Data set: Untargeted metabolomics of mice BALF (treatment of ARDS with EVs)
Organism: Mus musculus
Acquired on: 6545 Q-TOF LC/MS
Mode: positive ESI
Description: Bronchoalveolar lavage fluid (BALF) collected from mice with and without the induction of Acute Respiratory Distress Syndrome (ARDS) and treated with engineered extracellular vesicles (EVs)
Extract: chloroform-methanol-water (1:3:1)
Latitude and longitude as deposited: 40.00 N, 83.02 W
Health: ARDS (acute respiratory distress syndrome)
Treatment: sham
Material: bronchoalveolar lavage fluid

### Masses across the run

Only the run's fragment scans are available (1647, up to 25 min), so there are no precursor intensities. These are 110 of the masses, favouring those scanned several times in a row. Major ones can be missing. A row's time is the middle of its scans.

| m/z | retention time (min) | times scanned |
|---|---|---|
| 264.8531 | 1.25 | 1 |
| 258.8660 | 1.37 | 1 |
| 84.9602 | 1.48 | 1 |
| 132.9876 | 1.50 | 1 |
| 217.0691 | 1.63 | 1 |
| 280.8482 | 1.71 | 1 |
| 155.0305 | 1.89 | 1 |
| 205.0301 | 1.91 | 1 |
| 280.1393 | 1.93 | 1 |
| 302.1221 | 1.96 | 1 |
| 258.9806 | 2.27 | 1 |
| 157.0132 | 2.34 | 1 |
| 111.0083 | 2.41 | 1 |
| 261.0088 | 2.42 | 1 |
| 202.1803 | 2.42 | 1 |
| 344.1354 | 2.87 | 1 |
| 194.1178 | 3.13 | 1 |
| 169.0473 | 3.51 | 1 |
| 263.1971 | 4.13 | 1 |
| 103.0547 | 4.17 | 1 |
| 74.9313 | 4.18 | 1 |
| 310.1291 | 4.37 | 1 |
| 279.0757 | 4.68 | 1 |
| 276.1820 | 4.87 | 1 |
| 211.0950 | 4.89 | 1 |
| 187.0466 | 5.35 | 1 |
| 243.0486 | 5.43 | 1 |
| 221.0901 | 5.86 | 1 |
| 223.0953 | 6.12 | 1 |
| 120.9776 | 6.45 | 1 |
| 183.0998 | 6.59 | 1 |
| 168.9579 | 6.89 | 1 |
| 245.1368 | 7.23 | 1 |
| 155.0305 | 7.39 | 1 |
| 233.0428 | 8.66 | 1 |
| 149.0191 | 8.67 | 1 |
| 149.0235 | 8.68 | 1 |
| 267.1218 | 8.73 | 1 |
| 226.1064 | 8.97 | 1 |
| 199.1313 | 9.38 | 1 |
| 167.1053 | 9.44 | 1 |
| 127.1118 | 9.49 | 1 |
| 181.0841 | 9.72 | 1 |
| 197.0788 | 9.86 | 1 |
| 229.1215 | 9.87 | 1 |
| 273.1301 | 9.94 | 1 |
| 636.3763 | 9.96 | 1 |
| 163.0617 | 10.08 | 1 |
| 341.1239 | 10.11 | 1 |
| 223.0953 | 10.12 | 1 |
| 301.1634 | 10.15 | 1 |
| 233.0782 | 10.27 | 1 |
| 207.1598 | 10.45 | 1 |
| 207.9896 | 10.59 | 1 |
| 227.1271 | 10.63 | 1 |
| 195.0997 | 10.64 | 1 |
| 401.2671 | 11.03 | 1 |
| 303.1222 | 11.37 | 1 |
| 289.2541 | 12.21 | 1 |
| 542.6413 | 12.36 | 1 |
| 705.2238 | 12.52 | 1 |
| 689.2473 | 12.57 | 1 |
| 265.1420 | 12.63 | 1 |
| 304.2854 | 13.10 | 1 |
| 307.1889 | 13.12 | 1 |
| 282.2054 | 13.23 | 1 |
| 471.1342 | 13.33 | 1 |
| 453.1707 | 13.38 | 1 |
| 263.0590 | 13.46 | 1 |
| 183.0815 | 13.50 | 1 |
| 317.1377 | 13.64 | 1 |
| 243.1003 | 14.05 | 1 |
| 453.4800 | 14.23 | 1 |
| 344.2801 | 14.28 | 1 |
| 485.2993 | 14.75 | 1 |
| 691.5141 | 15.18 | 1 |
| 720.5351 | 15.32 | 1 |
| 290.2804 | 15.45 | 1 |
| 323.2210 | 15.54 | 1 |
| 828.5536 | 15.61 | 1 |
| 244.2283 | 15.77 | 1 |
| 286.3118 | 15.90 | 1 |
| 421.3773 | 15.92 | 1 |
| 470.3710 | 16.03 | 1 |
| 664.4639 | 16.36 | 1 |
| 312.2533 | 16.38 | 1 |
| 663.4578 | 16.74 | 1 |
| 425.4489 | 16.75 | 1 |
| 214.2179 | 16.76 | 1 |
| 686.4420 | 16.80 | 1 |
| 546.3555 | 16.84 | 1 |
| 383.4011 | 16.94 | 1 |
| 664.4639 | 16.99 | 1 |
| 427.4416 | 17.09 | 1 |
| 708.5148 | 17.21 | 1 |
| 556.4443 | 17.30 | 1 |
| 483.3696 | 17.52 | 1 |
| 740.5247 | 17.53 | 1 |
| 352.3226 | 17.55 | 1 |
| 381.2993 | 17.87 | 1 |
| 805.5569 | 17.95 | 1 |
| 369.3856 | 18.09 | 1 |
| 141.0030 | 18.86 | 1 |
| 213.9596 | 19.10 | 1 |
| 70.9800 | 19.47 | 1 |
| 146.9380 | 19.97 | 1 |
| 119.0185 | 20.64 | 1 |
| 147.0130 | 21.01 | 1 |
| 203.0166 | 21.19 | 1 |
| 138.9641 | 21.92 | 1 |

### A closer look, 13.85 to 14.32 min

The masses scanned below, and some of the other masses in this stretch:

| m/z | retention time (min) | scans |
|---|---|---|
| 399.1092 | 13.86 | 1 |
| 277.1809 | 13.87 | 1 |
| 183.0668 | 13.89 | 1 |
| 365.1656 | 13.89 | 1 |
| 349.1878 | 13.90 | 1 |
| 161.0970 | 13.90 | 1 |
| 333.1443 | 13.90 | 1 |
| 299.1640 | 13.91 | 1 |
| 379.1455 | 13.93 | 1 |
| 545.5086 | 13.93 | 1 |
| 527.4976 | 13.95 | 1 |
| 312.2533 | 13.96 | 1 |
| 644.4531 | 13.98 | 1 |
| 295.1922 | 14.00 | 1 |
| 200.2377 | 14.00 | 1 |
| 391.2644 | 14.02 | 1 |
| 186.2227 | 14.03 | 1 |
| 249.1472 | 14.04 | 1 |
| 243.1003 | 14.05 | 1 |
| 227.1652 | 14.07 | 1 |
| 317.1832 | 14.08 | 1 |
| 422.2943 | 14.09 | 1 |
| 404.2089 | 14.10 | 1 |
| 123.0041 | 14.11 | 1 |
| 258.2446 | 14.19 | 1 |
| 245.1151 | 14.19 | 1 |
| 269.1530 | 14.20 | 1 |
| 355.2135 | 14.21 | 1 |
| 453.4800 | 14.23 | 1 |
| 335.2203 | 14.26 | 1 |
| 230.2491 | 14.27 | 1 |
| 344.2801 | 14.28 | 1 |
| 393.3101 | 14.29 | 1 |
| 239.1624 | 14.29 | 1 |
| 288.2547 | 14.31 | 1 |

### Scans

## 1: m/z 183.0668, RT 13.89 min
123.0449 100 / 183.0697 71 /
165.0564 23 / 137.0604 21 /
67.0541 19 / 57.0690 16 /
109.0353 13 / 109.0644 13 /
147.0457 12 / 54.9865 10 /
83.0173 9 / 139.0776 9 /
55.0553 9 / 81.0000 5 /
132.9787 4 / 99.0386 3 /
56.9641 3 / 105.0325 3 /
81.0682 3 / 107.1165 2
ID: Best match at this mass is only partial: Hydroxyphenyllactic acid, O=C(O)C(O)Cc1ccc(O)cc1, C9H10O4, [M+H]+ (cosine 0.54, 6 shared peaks). Tentative formulas, best first: C9H11O4+ 0.82. The first would be C9H10O4 as [M+H]+. Assuming C9H11O4+: fragments: 137.0604 C8H9O2+, 123.0449 C7H7O2+, 109.0644 C7H9O+, 67.0541 C5H7+. Mass differences fit H2O to 165.0564, 2 H2O to 147.0457, CH2O2 to 137.0604, C2H4O2 to 123.0449.

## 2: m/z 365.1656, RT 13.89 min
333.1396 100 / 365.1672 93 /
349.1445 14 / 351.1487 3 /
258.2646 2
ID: Tentative formulas, best first: C17H25N4O3S+ 0.15. Mass differences fit CH4O to 333.1396.

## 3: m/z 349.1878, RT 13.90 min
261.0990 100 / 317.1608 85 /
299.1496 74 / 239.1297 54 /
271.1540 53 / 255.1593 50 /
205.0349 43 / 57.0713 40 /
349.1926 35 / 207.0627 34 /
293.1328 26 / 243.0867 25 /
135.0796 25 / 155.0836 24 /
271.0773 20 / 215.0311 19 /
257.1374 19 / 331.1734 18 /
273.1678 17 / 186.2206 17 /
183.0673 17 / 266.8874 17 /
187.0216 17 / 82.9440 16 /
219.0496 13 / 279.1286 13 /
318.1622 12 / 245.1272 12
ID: Tentative formulas, best first: C17H25N4O4+ 0.20. Mass differences fit CH4O to 317.1608.

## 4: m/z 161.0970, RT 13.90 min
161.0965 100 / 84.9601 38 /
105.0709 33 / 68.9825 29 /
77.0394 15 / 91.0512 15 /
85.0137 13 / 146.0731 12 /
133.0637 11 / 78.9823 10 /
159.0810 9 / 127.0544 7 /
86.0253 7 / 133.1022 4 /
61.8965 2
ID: Ion C11H13O+, likely [M+H]+ of C11H12O; structure open.

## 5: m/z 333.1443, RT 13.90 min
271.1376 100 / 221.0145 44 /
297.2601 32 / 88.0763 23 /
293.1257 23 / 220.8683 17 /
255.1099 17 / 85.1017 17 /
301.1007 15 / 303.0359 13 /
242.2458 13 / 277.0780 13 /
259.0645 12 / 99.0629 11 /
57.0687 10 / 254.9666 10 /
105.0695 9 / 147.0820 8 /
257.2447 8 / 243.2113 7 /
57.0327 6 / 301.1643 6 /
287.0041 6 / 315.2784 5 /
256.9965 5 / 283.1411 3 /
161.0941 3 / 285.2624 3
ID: Not annotated.

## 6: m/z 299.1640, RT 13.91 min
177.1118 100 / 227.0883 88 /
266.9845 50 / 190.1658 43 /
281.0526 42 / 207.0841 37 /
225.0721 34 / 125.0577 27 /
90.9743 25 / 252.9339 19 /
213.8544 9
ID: Best ion formula, uncertain: C17H24NaO3+. This ion alone may not settle the call. Some main peaks are unassigned, so the spectrum may be mixed.

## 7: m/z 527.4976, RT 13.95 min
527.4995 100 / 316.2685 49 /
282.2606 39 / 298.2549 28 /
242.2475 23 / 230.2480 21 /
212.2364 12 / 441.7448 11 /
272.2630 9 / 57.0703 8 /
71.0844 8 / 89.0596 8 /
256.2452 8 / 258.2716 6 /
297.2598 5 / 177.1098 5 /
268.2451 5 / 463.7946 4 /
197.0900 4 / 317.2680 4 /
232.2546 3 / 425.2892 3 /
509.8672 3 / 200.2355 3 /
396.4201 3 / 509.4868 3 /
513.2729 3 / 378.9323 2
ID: Unassigned.

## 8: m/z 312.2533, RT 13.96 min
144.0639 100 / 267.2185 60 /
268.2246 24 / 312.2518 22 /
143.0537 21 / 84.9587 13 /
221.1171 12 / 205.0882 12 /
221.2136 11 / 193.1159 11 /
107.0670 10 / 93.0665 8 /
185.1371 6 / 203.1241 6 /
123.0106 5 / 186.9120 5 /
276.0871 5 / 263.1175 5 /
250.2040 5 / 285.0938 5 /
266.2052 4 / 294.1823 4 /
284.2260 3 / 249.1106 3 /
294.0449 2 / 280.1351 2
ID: Best ion formula, uncertain: C16H35NNaO3+. This ion alone may not settle the call.

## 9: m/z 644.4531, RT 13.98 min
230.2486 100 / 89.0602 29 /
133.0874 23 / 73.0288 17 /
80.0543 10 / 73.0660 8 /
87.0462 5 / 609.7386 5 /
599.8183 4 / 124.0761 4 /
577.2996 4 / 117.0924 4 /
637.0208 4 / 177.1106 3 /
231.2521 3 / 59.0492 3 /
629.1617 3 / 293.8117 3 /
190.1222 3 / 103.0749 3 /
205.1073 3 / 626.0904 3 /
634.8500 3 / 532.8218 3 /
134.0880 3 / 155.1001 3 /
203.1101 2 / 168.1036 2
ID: Unassigned.

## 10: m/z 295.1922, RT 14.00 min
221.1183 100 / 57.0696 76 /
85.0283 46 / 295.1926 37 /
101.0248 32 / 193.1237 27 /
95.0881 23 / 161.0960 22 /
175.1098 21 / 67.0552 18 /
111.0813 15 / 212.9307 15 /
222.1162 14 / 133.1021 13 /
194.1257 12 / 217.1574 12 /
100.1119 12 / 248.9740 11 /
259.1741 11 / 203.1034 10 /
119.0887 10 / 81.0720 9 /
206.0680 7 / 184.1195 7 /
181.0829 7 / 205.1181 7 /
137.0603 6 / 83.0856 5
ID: Fragments: 221.1183 C13H17O3+, 193.1237 C12H17O2+, 161.0960 C11H13O+, 85.0283 C4H5O2+, 67.0552 C5H7+, 57.0696 C4H9+. The ion is C17H27O4+.

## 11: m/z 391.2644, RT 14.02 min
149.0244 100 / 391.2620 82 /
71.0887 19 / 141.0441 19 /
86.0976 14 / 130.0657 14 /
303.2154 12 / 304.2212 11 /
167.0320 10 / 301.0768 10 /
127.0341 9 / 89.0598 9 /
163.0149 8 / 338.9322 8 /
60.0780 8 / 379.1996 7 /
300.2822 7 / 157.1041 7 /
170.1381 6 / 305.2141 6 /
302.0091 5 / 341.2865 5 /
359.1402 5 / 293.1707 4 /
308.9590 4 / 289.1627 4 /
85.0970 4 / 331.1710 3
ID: Tentative formulas, best first: C19H39N2O4S+ 0.08.

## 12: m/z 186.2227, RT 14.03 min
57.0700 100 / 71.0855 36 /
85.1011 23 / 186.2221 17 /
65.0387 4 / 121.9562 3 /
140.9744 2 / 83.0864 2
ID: Assigned ions: 85.1011 C6H13+, 71.0855 C5H11+, 57.0700 C4H9+. The ion is C12H28N+. Likely class: Organonitrogen compounds.

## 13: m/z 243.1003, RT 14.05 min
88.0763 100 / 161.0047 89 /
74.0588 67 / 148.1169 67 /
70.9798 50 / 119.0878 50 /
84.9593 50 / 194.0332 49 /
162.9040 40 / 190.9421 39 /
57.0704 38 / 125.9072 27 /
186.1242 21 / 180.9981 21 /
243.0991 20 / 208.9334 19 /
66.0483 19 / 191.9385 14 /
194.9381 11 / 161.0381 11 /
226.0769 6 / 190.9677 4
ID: Best ion formula, uncertain: C13H16NaO3+. This ion alone may not settle the call. Some main peaks are unassigned, so the spectrum may be mixed.

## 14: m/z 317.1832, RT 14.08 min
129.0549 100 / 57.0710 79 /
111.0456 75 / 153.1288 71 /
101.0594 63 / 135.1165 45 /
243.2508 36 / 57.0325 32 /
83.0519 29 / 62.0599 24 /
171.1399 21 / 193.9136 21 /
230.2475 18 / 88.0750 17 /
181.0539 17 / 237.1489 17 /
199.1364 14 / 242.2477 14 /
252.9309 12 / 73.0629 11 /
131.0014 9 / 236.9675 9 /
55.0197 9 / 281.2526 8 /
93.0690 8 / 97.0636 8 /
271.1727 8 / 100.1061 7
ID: Not annotated.

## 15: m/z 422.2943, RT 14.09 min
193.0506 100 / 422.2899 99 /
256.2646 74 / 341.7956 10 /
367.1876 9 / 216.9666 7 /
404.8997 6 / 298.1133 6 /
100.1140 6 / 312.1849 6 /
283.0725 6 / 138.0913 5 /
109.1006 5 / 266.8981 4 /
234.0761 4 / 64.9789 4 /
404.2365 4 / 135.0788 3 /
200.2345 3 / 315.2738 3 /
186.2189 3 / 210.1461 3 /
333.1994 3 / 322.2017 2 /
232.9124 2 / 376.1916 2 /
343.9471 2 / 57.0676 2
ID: Tentative formulas, best first: C21H44NO5S+ 0.22.

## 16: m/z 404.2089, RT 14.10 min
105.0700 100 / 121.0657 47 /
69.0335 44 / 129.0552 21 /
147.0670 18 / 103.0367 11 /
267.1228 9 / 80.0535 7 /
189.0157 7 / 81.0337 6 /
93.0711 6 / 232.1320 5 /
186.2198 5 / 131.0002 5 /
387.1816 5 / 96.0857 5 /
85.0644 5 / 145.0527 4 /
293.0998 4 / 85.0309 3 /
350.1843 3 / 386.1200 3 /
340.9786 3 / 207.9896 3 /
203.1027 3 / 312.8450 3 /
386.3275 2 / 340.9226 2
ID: Peaks explained: 121.0657 C8H9O+, 105.0700 C8H9+. Ion C22H30NO6+, likely [M+NH4]+ of C22H26O6; structure open.
Chance of each structure for C22H26O6 [M+NH4]+: Cc1ccc(C2OC3COC(c4ccc(C)cc4)OC3C(C(O)CO)O2)cc1, p=0.27; Cc1ccc(C2OCC(C(O)C(O)C3COC(c4ccc(C)cc4)O3)O2)cc1, p=0.09; Cc1ccccc1C1OC2COC(c3ccccc3C)OC2C(C(O)CO)O1, p=0.04; Cc1ccc(C2OCC(C3OC(c4ccc(C)cc4)OC3C(O)CO)O2)cc1, p=0.03; not listed, p=0.57

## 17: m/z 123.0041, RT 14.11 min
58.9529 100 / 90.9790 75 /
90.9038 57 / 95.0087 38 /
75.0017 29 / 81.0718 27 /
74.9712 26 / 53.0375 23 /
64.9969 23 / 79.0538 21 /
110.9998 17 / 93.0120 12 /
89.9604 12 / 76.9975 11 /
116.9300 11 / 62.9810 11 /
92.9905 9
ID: Reads as inorganic or metal-containing ion. This scan alone may not settle the call.

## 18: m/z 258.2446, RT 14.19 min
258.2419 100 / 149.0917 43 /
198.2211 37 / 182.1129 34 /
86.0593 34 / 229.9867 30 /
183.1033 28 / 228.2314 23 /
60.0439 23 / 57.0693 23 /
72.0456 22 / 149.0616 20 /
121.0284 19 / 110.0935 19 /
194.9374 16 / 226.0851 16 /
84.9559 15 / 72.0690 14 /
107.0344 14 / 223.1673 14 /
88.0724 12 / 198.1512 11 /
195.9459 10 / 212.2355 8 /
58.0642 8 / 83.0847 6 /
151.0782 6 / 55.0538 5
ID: Peaks explained: 228.2314 C14H30NO+, 198.2211 C13H28N+, 86.0593 C4H8NO+, 83.0847 C6H11+, 60.0439 C2H6NO+, 57.0693 C4H9+. Best ion formula, uncertain: C15H32NO2+.

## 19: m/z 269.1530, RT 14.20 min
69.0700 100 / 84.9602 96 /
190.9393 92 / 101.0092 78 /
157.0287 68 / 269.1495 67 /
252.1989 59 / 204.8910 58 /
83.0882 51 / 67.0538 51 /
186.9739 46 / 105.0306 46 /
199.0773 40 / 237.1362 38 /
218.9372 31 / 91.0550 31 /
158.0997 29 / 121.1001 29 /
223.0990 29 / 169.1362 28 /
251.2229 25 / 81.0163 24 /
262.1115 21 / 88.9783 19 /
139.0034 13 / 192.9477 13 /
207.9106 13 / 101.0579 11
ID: Unknown.

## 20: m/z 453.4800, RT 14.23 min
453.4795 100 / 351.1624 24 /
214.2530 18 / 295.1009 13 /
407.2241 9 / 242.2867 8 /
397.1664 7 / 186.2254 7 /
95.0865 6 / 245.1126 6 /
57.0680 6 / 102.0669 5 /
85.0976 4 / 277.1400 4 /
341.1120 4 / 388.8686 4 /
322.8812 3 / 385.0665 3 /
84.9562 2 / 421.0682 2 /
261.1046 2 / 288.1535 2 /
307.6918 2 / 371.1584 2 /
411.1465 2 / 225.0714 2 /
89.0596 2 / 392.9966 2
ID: Fragments: 214.2530 C14H32N+, 95.0865 C7H11+. Best ion formula, uncertain: C29H61N2O+.

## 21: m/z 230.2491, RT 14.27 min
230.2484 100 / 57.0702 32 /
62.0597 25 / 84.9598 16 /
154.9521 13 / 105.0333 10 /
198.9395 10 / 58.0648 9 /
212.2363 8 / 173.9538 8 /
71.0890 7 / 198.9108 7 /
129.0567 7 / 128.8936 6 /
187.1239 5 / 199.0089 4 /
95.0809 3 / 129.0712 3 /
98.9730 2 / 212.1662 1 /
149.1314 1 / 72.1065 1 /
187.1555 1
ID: Peaks explained: 62.0597 C2H8NO+, 58.0648 C3H8N+, 57.0702 C4H9+. Ion C14H32NO+, likely [M+H]+ of C14H31NO; structure open.

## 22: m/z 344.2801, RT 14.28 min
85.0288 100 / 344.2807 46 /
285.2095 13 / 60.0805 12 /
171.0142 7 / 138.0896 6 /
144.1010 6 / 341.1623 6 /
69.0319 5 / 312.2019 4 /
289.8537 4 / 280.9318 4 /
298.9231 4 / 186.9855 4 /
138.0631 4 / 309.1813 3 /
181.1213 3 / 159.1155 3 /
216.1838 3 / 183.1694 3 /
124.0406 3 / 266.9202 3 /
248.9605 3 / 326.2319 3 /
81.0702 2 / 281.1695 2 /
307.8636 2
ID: Fragments: 85.0288 C4H5O2+, 60.0805 C3H10N+. The ion is C19H38NO4+. Likely class: Fatty Acyls.

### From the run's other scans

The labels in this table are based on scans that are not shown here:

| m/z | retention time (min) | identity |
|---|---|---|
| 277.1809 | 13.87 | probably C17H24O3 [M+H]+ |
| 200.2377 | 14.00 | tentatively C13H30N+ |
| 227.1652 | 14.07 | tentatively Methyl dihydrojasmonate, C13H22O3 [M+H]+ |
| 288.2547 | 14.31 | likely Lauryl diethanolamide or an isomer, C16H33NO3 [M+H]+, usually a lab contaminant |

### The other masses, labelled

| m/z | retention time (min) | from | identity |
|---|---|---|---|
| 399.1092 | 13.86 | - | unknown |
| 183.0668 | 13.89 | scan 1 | unknown |
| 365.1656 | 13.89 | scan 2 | unknown |
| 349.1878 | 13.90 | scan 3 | unknown |
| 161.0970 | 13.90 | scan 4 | probably C11H12O [M+H]+ |
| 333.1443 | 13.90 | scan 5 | unknown |
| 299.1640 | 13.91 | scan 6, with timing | probably [M+Na]+ of the molecule that gives 277.1809 (C17H24O3) |
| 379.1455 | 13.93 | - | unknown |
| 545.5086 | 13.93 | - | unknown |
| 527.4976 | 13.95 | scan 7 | unknown |
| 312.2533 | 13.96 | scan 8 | tentatively C16H35NNaO3+ |
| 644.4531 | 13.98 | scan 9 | unknown |
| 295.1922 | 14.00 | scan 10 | C17H27O4+ |
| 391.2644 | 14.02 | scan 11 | unknown |
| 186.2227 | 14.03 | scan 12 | C12H28N+ |
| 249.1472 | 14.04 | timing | probably [M+Na]+ of the molecule that gives 227.1652 (tentatively Methyl dihydrojasmonate) |
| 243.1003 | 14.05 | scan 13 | tentatively C13H16NaO3+ (the spectrum may be mixed) |
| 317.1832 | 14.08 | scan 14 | unknown |
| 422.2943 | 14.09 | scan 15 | unknown |
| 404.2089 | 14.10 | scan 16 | probably C22H26O6 [M+NH4]+ |
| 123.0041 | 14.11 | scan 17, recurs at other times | probably an inorganic or metal-containing ion (perhaps background, or a peak's tail) |
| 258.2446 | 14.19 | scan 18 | tentatively C15H32NO2+ |
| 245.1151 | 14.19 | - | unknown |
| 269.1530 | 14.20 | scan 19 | unknown |
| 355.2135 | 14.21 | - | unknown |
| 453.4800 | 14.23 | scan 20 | tentatively C29H61N2O+ |
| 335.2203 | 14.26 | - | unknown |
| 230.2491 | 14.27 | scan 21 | probably C14H31NO [M+H]+ |
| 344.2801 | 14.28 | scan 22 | C19H38NO4+ |
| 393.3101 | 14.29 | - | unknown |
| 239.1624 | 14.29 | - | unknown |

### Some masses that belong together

- At 13.87 min, 2 masses probably come from one molecule, C17H24O3: 277.1809 [M+H]+ and 299.1640 [M+Na]+.
- At 14.07 min, 2 masses probably come from one molecule, tentatively Methyl dihydrojasmonate (C13H22O3): 227.1652 [M+H]+ and 249.1472 [M+Na]+.